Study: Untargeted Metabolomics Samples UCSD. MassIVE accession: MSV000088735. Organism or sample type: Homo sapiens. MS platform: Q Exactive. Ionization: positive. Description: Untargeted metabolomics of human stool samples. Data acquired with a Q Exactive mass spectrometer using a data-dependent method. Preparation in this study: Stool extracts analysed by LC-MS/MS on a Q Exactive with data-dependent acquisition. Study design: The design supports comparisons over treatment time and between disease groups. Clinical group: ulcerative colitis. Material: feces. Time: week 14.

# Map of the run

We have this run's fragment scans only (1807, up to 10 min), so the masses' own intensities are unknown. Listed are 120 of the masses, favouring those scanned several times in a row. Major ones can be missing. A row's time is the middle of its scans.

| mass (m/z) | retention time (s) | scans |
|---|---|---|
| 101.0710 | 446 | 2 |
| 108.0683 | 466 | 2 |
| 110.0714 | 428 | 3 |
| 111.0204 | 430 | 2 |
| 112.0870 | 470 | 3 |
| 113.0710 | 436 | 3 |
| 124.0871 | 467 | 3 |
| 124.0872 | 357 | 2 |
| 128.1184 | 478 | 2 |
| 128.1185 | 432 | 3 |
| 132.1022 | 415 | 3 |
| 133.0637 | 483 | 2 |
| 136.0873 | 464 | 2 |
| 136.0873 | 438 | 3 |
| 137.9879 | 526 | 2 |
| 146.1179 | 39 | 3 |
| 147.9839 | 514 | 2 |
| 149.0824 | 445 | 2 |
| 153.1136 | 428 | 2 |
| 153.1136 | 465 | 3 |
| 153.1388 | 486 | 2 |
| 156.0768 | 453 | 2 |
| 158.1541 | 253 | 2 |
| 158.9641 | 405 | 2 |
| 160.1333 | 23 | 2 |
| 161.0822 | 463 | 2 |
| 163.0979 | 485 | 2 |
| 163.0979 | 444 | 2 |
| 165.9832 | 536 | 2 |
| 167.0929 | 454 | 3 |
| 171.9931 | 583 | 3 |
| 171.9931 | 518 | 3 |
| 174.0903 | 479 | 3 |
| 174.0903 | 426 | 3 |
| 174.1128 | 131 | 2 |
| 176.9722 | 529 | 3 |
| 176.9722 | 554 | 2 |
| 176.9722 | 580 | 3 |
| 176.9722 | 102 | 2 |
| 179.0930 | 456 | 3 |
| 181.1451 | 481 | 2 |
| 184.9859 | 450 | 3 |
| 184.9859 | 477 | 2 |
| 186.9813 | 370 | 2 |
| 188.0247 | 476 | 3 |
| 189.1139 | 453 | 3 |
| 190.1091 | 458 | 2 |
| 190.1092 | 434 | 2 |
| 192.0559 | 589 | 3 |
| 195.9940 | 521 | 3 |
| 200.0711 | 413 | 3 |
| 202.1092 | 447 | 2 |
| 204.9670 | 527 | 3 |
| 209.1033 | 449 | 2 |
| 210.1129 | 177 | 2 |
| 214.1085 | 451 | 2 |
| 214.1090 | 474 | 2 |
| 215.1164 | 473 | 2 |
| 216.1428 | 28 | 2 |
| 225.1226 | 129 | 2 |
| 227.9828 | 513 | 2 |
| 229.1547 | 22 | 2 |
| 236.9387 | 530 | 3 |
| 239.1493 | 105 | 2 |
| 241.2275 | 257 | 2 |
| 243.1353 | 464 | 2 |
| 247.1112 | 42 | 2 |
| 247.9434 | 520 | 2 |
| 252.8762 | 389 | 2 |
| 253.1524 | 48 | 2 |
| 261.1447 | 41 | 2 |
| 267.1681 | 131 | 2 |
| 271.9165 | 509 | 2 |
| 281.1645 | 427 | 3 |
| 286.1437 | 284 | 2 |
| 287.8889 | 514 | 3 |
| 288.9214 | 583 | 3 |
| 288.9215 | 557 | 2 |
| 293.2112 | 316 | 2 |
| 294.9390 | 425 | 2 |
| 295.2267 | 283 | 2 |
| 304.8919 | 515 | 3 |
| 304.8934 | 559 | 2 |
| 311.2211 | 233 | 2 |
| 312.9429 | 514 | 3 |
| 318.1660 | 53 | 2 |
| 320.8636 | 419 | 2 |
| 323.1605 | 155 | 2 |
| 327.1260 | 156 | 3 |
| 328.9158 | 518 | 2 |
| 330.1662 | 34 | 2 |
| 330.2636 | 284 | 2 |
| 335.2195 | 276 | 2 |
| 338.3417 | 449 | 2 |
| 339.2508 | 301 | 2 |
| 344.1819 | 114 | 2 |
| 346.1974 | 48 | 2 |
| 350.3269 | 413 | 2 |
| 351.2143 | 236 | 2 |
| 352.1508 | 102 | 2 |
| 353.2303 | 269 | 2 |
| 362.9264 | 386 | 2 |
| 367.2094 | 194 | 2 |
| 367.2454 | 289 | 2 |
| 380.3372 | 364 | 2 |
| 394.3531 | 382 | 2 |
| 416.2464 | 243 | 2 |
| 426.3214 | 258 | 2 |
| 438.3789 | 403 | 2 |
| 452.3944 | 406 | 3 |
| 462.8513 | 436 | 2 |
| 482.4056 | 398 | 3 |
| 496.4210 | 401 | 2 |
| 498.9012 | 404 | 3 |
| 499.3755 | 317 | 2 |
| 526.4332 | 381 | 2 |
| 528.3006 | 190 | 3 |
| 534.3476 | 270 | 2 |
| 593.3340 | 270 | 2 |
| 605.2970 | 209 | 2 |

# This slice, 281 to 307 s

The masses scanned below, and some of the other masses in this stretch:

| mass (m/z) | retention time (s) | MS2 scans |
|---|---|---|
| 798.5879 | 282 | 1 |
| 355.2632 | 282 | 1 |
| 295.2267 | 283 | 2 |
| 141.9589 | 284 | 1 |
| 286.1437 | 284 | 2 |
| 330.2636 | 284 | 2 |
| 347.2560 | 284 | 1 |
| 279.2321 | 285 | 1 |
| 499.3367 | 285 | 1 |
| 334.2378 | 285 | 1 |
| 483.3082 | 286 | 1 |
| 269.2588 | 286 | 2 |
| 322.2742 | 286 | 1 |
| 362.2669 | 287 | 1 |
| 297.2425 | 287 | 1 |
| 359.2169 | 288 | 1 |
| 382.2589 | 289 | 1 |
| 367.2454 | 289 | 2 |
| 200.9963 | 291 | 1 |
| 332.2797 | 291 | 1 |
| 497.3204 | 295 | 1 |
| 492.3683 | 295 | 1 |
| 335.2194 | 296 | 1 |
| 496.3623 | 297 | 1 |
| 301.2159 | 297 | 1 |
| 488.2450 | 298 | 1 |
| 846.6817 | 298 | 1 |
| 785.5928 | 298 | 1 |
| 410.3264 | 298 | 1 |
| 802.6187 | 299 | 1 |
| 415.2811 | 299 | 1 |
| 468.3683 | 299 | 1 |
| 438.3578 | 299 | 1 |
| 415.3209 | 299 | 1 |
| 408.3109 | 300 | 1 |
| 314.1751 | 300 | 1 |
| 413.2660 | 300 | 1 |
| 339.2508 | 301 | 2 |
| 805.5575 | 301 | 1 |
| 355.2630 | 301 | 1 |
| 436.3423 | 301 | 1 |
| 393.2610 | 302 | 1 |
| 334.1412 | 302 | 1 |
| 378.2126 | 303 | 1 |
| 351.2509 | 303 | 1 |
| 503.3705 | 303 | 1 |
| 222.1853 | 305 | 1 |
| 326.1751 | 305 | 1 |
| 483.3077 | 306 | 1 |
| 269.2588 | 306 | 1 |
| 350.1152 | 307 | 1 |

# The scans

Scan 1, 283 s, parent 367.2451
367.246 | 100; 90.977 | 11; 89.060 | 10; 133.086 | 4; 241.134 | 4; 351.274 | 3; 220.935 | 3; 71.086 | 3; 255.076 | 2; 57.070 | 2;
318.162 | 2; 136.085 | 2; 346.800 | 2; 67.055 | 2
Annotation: Fragments with one fitting formula: 133.086 C6H13O3+, 89.060 C4H9O2+, 71.086 C5H11+, 67.055 C5H7+, 57.070 C4H9+.

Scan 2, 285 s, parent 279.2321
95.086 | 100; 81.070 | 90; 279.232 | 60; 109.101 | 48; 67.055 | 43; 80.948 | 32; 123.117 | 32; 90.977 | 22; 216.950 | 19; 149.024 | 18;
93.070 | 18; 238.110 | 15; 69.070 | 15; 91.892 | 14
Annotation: Composition C18H31O2+; not identified further. Estimated probability 1.00.
Peak assignments: 67.055: C5H7+ | 69.070: C5H9+ | 81.070: C6H9+ | 93.070: C7H9+ | 95.086: C7H11+ | 109.101: C8H13+ | 123.117: C9H15+ | 279.232: precursor

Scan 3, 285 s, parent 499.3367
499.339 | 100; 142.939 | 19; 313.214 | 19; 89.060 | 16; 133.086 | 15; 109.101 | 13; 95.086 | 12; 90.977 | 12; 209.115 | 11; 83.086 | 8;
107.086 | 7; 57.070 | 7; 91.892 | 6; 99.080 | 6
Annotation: Fragments with one fitting formula: 133.086 C6H13O3+, 109.101 C8H13+, 107.086 C8H11+, 99.080 C6H11O+, 95.086 C7H11+, 89.060 C4H9O2+, 83.086 C6H11+, 57.070 C4H9+.

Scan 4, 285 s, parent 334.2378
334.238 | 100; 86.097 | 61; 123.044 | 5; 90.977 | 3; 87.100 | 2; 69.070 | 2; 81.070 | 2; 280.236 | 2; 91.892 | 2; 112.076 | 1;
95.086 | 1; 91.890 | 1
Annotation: Ion C20H32NO3+, likely [M+H]+ of C20H31NO3; structure open. Estimated probability 0.93.
Possible structures for C20H31NO3 [M+H]+ (probability): 0.22 O=C(CCCCCCCCc1ccc(O)c(O)c1)N1CCCCC1 (in silico) | 0.78 none of these
Peak assignments: 86.097: C5H12N+ | 123.044: C7H7O2+ | 334.238: precursor

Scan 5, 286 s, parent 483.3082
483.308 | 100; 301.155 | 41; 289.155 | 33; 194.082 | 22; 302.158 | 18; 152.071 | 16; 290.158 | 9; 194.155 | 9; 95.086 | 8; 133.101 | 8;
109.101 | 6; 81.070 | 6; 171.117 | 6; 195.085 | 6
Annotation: Fragments with one fitting formula: 171.117 C13H15+, 152.071 C8H10NO2+, 133.101 C10H13+, 109.101 C8H13+, 95.086 C7H11+, 81.070 C6H9+.

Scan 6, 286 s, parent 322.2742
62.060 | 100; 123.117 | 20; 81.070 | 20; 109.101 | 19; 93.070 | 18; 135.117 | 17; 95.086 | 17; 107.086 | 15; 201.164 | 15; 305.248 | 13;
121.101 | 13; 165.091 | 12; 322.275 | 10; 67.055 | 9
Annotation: NAE 18:3, C20H35NO2, [M+H]+; N-acylethanolamine by its class-specific fragments.
Peak assignments: 62.060: C2H8NO+ | 67.055: C5H7+ | 81.070: C6H9+ | 93.070: C7H9+ | 95.086: C7H11+ | 107.086: C8H11+ | 109.101: C8H13+ | 121.101: C9H13+ | 123.117: C9H15+ | 135.117: C10H15+ | 165.091: C10H13O2+ | 305.248: C20H33O2+ (NH3 lost) | 322.275: precursor

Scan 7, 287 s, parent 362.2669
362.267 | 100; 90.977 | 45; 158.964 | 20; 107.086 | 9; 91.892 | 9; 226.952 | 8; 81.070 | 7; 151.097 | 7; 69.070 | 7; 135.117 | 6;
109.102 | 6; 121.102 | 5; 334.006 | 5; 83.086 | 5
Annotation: Fragments with one fitting formula: 151.097 C6H15O4+, 135.117 C10H15+, 121.102 C9H13+, 109.102 C8H13+, 107.086 C8H11+, 83.086 C6H11+, 81.070 C6H9+, 69.070 C5H9+.

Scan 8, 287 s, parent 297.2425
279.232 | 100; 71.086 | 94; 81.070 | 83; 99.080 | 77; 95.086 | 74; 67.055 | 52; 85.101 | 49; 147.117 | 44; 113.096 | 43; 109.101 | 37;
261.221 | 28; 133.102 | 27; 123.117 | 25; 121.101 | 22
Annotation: Composition C18H33O3+; not identified further. Estimated probability 1.00.
Peak assignments: 67.055: C5H7+ | 71.086: C5H11+ | 81.070: C6H9+ | 85.101: C6H13+ | 95.086: C7H11+ | 99.080: C6H11O+ | 109.101: C8H13+ | 113.096: C7H13O+ | 121.101: C9H13+ | 123.117: C9H15+ | 133.102: C10H13+ | 147.117: C11H15+ | 261.221: C18H29O+ (2 H2O lost) | 279.232: C18H31O2+ (H2O lost)

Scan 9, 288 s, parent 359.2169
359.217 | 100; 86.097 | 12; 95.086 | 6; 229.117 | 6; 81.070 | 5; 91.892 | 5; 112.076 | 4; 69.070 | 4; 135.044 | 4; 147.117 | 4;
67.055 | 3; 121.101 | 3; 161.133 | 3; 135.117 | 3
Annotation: Fragments with one fitting formula: 161.133 C12H17+, 147.117 C11H15+, 135.117 C10H15+, 121.101 C9H13+, 112.076 C6H10NO+, 95.086 C7H11+, 86.097 C5H12N+, 81.070 C6H9+, 69.070 C5H9+, 67.055 C5H7+.

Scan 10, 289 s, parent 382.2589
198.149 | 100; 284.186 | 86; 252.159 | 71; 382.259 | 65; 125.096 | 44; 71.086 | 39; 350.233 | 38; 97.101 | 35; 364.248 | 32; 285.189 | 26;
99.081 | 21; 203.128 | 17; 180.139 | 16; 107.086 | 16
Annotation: Ion C21H36NO5+, likely [M+H]+ of C21H35NO5; structure open. Estimated probability 0.82.
Peak assignments: 71.086: C5H11+ | 97.101: C7H13+ | 99.081: C6H11O+ | 107.086: C8H11+ | 125.096: C8H13O+ | 180.139: C11H18NO+ | 198.149: C11H20NO2+ | 203.128: C10H19O4+ | 252.159: C14H22NO3+ | 284.186: C15H26NO4+ (C6H10O lost) | 350.233: C20H32NO4+ (CH4O lost) | 364.248: C21H34NO4+ (H2O lost) | 382.259: precursor

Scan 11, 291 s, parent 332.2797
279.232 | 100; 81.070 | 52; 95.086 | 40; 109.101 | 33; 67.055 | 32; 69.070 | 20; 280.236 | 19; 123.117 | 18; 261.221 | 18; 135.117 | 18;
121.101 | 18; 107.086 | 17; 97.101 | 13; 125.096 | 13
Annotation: Ion C18H38NO4+, likely [M+NH4]+ of C18H34O4; structure open. Estimated probability 0.96.
Peak assignments: 67.055: C5H7+ | 69.070: C5H9+ | 81.070: C6H9+ | 95.086: C7H11+ | 97.101: C7H13+ | 107.086: C8H11+ | 109.101: C8H13+ | 121.101: C9H13+ | 123.117: C9H15+ | 125.096: C8H13O+ | 135.117: C10H15+ | 261.221: C18H29O+ | 279.232: C18H31O2+ (2 H2O + NH3 lost)

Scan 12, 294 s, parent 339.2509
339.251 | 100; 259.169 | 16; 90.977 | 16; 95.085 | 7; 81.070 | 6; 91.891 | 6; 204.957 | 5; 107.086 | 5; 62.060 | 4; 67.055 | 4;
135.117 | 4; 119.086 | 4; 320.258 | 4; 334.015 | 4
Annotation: Best ion formula, uncertain: C18H36NaO4+. This scan alone may not settle the call.

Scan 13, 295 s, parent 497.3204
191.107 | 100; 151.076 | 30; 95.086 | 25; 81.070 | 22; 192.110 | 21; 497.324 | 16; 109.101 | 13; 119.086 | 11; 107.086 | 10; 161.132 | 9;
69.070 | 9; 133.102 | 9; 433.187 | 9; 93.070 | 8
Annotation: Best ion formula, uncertain: C24H46N2NaO7+. Another ion of the same compound would help confirm this. Estimated probability 0.51.
Peak assignments: 69.070: C5H9+ | 81.070: C6H9+ | 93.070: C7H9+ | 95.086: C7H11+ | 107.086: C8H11+ | 109.101: C8H13+ | 119.086: C9H11+ | 133.102: C10H13+ | 151.076: C9H11O2+ | 161.132: C12H17+ | 191.107: C12H15O2+ | 497.324: precursor

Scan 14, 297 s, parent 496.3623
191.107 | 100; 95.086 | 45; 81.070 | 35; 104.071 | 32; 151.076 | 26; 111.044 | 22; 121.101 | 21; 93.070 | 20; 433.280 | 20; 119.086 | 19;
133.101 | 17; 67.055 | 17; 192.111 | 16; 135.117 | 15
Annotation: Composition C28H50NO6+; not identified further. Estimated probability 0.98.
Peak assignments: 67.055: C5H7+ | 81.070: C6H9+ | 93.070: C7H9+ | 95.086: C7H11+ | 111.044: C6H7O2+ | 119.086: C9H11+ | 121.101: C9H13+ | 133.101: C10H13+ | 135.117: C10H15+ | 151.076: C9H11O2+ | 191.107: C12H15O2+

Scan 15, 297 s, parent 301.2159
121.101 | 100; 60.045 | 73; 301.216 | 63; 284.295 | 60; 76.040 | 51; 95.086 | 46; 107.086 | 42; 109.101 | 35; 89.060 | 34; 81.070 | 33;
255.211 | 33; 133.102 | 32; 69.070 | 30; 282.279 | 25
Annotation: Composition C20H29O2+; not identified further. Estimated probability 0.99.
Peak assignments: 69.070: C5H9+ | 81.070: C6H9+ | 95.086: C7H11+ | 107.086: C8H11+ | 109.101: C8H13+ | 121.101: C9H13+ | 133.102: C10H13+ | 255.211: C19H27+ (CH2O2 lost) | 301.216: precursor

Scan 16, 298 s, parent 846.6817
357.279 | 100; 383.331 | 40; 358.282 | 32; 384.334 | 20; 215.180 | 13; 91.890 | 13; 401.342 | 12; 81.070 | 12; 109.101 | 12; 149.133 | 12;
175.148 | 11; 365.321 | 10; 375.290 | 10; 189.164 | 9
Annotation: Fragments with one fitting formula: 149.133 C11H17+, 109.101 C8H13+, 81.070 C6H9+.

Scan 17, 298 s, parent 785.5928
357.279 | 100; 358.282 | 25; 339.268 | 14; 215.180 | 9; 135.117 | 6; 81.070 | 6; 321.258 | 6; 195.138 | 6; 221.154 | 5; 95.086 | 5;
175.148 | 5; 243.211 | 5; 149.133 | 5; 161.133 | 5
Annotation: Composition C48H81O8+; not identified further. Estimated probability 1.00.
Peak assignments: 81.070: C6H9+ | 95.086: C7H11+ | 135.117: C10H15+ | 149.133: C11H17+ | 161.133: C12H17+ | 175.148: C13H19+ | 195.138: C12H19O2+ | 215.180: C16H23+ | 221.154: C14H21O2+ | 243.211: C18H27+ | 321.258: C24H33+ | 339.268: C24H35O+ | 357.279: C24H37O2+

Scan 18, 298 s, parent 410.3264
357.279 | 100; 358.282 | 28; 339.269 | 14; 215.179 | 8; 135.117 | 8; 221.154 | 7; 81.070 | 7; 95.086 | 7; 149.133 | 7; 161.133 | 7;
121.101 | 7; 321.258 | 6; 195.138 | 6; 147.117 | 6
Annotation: [M+NH4]+, C24H40O4, CC(CCC(=O)O)C1CCC2C3CCC4CC(O)CCC4(C)C3CC(O)C12C, Deoxycholic acid [level 2] The isomer ChenoDeoxyCholic acid (CC(CCC(=O)O)C1CCC2C3C(O)CC4CC(O)CCC4(C)C3CCC12C) fits about as well.
Peak assignments: 81.070: C6H9+ | 95.086: C7H11+ | 121.101: C9H13+ | 135.117: C10H15+ | 147.117: C11H15+ | 149.133: C11H17+ | 161.133: C12H17+ | 195.138: C12H19O2+ | 215.179: C16H23+ | 221.154: C14H21O2+ | 321.258: C24H33+ | 339.269: C24H35O+ | 357.279: C24H37O2+ (2 H2O + NH3 lost)

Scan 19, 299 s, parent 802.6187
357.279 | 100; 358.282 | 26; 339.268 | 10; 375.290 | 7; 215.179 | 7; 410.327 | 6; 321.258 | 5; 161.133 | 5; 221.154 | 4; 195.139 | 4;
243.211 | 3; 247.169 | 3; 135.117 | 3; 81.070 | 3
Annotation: Appears at about the same time as scan 18, and the two masses fit one molecule, C24H40O4, as [M+NH4]+ there and [2M+NH4]+ here. So this ion is probably C48H84NO8+.
Peak assignments: 161.133: C12H17+ | 215.179: C16H23+ | 321.258: C24H33+ | 339.268: C24H35O+ | 357.279: C24H37O2+ | 375.290: C24H39O3+ | 410.327: C24H44NO4+

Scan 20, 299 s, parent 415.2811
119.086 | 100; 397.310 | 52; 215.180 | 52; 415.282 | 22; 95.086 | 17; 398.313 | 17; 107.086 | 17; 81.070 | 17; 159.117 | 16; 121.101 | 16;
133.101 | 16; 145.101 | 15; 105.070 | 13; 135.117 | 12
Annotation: Appears at about the same time as scan 18, and together they fit one molecule, C24H40O4, as [M+NH4]+ there and [M+Na]+ here. That would make the ion C24H40NaO4+.
Possible structures for C24H40O4 [M+Na]+ (probability): 0.10 Deoxycholic acid, CC(CCC(=O)O)C1CCC2C3CCC4CC(O)CCC4(C)C3CC(O)C12C | 0.10 ChenoDeoxyCholic acid, CC(CCC(=O)O)C1CCC2C3C(O)CC4CC(O)CCC4(C)C3CCC12C | 0.05 Hyodeoxycholic acid, CC(CCC(=O)O)C1CCC2C3CC(O)C4CC(O)CCC4(C)C3CCC12C | 0.04 CC(CCC(=O)O)C1CCC2C3CCC4CC(O)CCC4(C)C3C(O)CC12C | 0.03 Isodeoxycholic acid, CC(CCC(=O)O)C1CCC2C3C(O)CC4CCCCC4(C)C3CC(O)C12C | 0.68 none of these
Peak assignments: 81.070: C6H9+ | 95.086: C7H11+ | 105.070: C8H9+ | 107.086: C8H11+ | 119.086: C9H11+ | 121.101: C9H13+ | 133.101: C10H13+ | 135.117: C10H15+ | 145.101: C11H13+ | 159.117: C12H15+ | 215.180: C16H23+ | 415.282: precursor

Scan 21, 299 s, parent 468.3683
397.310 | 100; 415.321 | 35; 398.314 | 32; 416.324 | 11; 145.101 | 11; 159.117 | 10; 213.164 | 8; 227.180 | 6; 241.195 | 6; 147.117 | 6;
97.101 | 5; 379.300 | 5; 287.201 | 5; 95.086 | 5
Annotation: Putatively trihydroxycholestanoic acid (C27H46O5, [M+NH4]+): CC(CCCC(C)C1CCC2C3C(O)CC4CC(O)CCC4(C)C3CC(O)C12C)C(=O)O.
Peak assignments: 95.086: C7H11+ | 97.101: C7H13+ | 145.101: C11H13+ | 147.117: C11H15+ | 159.117: C12H15+ | 213.164: C16H21+ | 227.180: C17H23+ | 241.195: C18H25+ | 379.300: C27H39O+ | 397.310: C27H41O2+ | 415.321: C27H43O3+ (2 H2O + NH3 lost)

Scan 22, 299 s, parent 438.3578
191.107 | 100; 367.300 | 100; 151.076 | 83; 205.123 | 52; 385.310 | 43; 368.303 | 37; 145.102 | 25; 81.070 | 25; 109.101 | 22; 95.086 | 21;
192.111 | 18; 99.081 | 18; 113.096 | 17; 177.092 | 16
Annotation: Best ion formula, uncertain: C26H48NO4+. Estimated probability 0.68.
Peak assignments: 81.070: C6H9+ | 95.086: C7H11+ | 99.081: C6H11O+ | 109.101: C8H13+ | 113.096: C7H13O+ | 145.102: C11H13+ | 151.076: C9H11O2+ | 177.092: C11H13O2+ | 191.107: C12H15O2+ | 205.123: C13H17O2+ | 367.300: C26H39O+ | 385.310: C26H41O2+ (2 H2O + NH3 lost)

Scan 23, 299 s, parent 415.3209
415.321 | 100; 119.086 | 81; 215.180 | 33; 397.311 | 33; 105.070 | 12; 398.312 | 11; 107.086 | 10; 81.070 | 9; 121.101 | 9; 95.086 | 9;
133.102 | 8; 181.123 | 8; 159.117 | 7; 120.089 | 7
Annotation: Appears at about the same time as scan 21, and together they fit one molecule, C27H46O5, as [M+NH4]+ there and [M+H-2H2O]+ here. The ion is then C27H43O3+.
Peak assignments: 81.070: C6H9+ | 95.086: C7H11+ | 105.070: C8H9+ | 107.086: C8H11+ | 119.086: C9H11+ | 121.101: C9H13+ | 133.102: C10H13+ | 159.117: C12H15+ | 181.123: C11H17O2+ | 215.180: C16H23+ | 397.311: C27H41O2+ (H2O lost) | 415.321: precursor

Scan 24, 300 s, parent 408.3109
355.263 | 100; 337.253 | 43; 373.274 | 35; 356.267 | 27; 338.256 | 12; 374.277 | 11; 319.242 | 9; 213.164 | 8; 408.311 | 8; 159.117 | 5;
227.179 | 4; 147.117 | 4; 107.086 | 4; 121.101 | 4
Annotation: [M+NH4]+ of C24H38O4; a weak lead is 7alpha-hydroxy-3-oxo-5beta-cholan-24-oate, CC(CCC(=O)O)C1CCC2C3C(O)CC4CC(=O)CCC4(C)C3CCC12C or something close to it. Estimated probability 0.68.
Peak assignments: 107.086: C8H11+ | 147.117: C11H15+ | 159.117: C12H15+ | 213.164: C16H21+ | 319.242: C24H31+ | 337.253: C24H33O+ | 355.263: C24H35O2+ (2 H2O + NH3 lost) | 373.274: C24H37O3+ (H2O + NH3 lost) | 408.311: precursor

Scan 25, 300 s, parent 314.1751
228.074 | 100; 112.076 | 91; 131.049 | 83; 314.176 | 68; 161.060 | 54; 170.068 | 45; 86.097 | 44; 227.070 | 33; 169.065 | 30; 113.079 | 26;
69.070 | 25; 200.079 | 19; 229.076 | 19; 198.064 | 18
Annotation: Composition C19H24NO3+; not identified further. Estimated probability 1.00.
Peak assignments: 69.070: C5H9+ | 86.097: C5H12N+ | 112.076: C6H10NO+ | 131.049: C9H7O+ | 161.060: C10H9O2+ | 169.065: C12H9O+ | 227.070: C14H11O3+ (C5H13N lost) | 314.176: precursor

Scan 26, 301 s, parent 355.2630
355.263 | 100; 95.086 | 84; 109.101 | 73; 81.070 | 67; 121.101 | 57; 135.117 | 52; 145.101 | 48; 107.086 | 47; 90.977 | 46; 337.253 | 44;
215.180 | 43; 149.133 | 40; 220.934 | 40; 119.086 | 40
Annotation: Comes out with scan 24, and together they fit one molecule, C24H38O4, as [M+NH4]+ there and [M+H-2H2O]+ here. That would make the ion C24H35O2+.
Peak assignments: 81.070: C6H9+ | 95.086: C7H11+ | 107.086: C8H11+ | 109.101: C8H13+ | 119.086: C9H11+ | 121.101: C9H13+ | 135.117: C10H15+ | 145.101: C11H13+ | 149.133: C11H17+ | 215.180: C16H23+ | 337.253: C24H33O+ (H2O lost) | 355.263: precursor

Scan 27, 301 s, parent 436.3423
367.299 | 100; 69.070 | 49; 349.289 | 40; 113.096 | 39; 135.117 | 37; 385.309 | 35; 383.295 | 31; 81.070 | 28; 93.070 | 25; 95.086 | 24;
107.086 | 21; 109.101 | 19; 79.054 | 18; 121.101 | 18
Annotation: Composition C26H46NO4+; not identified further. Estimated probability 1.00.
Peak assignments: 69.070: C5H9+ | 79.054: C6H7+ | 81.070: C6H9+ | 93.070: C7H9+ | 95.086: C7H11+ | 107.086: C8H11+ | 109.101: C8H13+ | 113.096: C7H13O+ | 121.101: C9H13+ | 135.117: C10H15+ | 383.295: C26H39O2+ (2 H2O + NH3 lost)

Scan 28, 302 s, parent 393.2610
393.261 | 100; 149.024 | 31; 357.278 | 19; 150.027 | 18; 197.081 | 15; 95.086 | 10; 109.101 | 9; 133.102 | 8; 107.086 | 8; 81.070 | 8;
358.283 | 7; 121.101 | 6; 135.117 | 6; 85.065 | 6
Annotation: Fragments with one fitting formula: 135.117 C10H15+, 133.102 C10H13+, 121.101 C9H13+, 109.101 C8H13+, 107.086 C8H11+, 95.086 C7H11+, 85.065 C5H9O+, 81.070 C6H9+.

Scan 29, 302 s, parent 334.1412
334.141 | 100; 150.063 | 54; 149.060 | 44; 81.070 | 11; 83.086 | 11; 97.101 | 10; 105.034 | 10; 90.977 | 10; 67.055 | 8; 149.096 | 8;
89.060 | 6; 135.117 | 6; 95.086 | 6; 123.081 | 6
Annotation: Composition C19H21NNaO3+; not identified further. Another ion of the same compound would help confirm this. Estimated probability 0.98.
Peak assignments: 67.055: C5H7+ | 81.070: C6H9+ | 83.086: C6H11+ | 95.086: C7H11+ | 97.101: C7H13+ | 105.034: C7H5O+ | 123.081: C8H11O+ | 135.117: C10H15+ | 149.060: C9H9O2+ | 149.096: C10H13O+ | 334.141: precursor

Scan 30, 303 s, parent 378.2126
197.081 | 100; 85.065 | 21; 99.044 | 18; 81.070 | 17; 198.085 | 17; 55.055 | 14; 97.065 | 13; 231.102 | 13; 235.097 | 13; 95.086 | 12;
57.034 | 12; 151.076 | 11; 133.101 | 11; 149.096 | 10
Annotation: Best ion formula, uncertain: C17H32NO8+. The call may need more than this one scan. Estimated probability 0.61.
Possible structures for C17H28O8 [M+NH4]+ (probability): 0.12 C(OCC(COCC1CO1)(COCC1CO1)COCC1CO1)C1CO1 | 0.88 none of these
Peak assignments: 55.055: C4H7+ | 57.034: C3H5O+ | 81.070: C6H9+ | 85.065: C5H9O+ | 95.086: C7H11+ | 97.065: C6H9O+ | 99.044: C5H7O2+ | 133.101: C10H13+ | 149.096: C10H13O+ | 151.076: C9H11O2+ | 197.081: C10H13O4+ | 231.102: C14H15O3+

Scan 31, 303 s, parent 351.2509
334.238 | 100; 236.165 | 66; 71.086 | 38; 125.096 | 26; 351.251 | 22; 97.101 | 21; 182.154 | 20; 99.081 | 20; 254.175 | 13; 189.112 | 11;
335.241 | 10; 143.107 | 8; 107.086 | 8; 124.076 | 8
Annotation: Fragments with one fitting formula: 143.107 C8H15O2+, 125.096 C8H13O+, 124.076 C7H10NO+, 107.086 C8H11+, 99.081 C6H11O+, 97.101 C7H13+, 71.086 C5H11+.

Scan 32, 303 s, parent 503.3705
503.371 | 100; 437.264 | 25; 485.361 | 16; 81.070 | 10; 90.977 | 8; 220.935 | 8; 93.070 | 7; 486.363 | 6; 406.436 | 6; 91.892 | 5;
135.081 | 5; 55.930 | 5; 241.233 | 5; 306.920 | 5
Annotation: Precursor loses H2O to 485.361. Fragments with one fitting formula: 135.081 C9H11O+, 93.070 C7H9+, 81.070 C6H9+.

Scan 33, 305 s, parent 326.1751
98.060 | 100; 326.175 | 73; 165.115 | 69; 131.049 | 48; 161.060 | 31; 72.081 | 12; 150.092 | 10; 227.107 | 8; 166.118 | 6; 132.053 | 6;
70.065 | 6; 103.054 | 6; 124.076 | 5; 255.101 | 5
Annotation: Composition C20H24NO3+; not identified further. Estimated probability 1.00.
Peak assignments: 70.065: C4H8N+ | 72.081: C4H10N+ | 98.060: C5H8NO+ | 103.054: C8H7+ | 124.076: C7H10NO+ | 131.049: C9H7O+ | 150.092: C9H12NO+ | 161.060: C10H9O2+ | 165.115: C10H15NO+• | 227.107: C15H15O2+ (C5H9NO lost) | 255.101: C16H15O3+ (C4H9N lost) | 326.175: precursor

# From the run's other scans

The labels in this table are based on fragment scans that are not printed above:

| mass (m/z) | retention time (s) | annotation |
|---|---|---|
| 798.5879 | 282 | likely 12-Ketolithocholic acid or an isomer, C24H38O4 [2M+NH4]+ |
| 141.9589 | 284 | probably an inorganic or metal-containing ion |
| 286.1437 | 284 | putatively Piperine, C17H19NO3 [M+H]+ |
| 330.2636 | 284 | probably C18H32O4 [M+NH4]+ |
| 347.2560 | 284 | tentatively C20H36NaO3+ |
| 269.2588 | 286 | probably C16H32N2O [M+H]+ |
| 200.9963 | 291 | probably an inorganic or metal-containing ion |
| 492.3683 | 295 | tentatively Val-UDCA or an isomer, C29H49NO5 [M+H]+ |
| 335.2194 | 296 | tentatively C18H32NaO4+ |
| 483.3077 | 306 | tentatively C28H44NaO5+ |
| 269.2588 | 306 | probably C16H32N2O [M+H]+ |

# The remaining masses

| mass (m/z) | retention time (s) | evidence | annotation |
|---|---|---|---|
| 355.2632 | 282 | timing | probably [M+H-2H2O]+ of the molecule that gives 798.5879 (likely 12-Ketolithocholic acid or an isomer) |
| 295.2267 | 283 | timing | probably [M+H-H2O]+ of the molecule that gives 330.2636 (C18H32O4) |
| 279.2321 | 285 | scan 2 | C18H31O2+ |
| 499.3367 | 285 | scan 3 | no label |
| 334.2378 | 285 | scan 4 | probably C20H31NO3 [M+H]+ |
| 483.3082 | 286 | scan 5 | no label |
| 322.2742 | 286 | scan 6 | NAE 18:3, C20H35NO2 [M+H]+ |
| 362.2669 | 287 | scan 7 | no label |
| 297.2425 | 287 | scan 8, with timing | probably [M+H-H2O]+ of the molecule that gives 332.2797 (C18H34O4) |
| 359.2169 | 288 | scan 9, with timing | probably [M+2Na-H]+ of the molecule that gives 332.2797 (C18H34O4) |
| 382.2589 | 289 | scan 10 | probably C21H35NO5 [M+H]+ |
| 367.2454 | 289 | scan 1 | no label |
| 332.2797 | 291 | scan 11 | probably C18H34O4 [M+NH4]+ |
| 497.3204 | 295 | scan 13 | tentatively C24H46N2NaO7+ |
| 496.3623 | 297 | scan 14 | C28H50NO6+ |
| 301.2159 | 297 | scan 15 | C20H29O2+ |
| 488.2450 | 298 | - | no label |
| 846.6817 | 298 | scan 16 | no label |
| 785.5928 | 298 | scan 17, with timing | probably [2M+H]+ of the molecule that gives 410.3264 (putatively Deoxycholic acid or an isomer) |
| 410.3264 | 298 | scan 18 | putatively Deoxycholic acid or an isomer, C24H40O4 [M+NH4]+ |
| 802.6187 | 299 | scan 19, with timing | probably [2M+NH4]+ of the molecule that gives 410.3264 (putatively Deoxycholic acid or an isomer) |
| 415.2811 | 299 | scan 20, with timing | probably [M+Na]+ of the molecule that gives 410.3264 (putatively Deoxycholic acid or an isomer) |
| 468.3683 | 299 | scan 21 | putatively trihydroxycholestanoic acid, C27H46O5 [M+NH4]+ |
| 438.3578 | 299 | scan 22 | tentatively C26H48NO4+ |
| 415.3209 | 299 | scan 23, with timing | probably [M+H-2H2O]+ of the molecule that gives 468.3683 (putatively trihydroxycholestanoic acid) |
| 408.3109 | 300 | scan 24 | tentatively 7alpha-hydroxy-3-oxo-5beta-cholan-24-oate or an isomer, C24H38O4 [M+NH4]+ |
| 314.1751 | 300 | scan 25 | C19H24NO3+ |
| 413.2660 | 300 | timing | probably [M+Na]+ of the molecule that gives 408.3109 (tentatively 7alpha-hydroxy-3-oxo-5beta-cholan-24-oate or an isomer) |
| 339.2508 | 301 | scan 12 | tentatively C18H36NaO4+ |
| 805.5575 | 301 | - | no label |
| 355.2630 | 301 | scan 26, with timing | probably [M+H-2H2O]+ of the molecule that gives 408.3109 (tentatively 7alpha-hydroxy-3-oxo-5beta-cholan-24-oate or an isomer) |
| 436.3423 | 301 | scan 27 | C26H46NO4+ |
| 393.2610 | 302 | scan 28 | no label |
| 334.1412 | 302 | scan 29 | probably C19H21NNaO3+ |
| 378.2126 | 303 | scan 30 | tentatively C17H32NO8+ |
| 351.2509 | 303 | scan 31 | no label |
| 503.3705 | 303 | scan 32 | no label |
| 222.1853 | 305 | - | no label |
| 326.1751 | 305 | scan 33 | C20H24NO3+ |
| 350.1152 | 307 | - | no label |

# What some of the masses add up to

- At 282 s, 2 masses probably come from one molecule, likely 12-Ketolithocholic acid or an isomer (C24H38O4): 798.5879 [2M+NH4]+ and 355.2632 [M+H-2H2O]+.
- At 284 s, 2 masses probably come from one molecule, C18H32O4: 330.2636 [M+NH4]+ and 295.2267 [M+H-H2O]+.
- At 291 s, 3 masses probably come from one molecule, C18H34O4: 332.2797 [M+NH4]+, 297.2425 [M+H-H2O]+ and 359.2169 [M+2Na-H]+.
- At 298 s, 4 masses probably come from one molecule, putatively Deoxycholic acid or an isomer (C24H40O4): 410.3264 [M+NH4]+, 415.2811 [M+Na]+, 785.5928 [2M+H]+ and 802.6187 [2M+NH4]+.
- At 299 s, 2 masses probably come from one molecule, putatively trihydroxycholestanoic acid (C27H46O5): 468.3683 [M+NH4]+ and 415.3209 [M+H-2H2O]+.
- At 300 s, 3 masses probably come from one molecule, tentatively 7alpha-hydroxy-3-oxo-5beta-cholan-24-oate or an isomer (C24H38O4): 408.3109 [M+NH4]+, 413.2660 [M+Na]+ and 355.2630 [M+H-2H2O]+.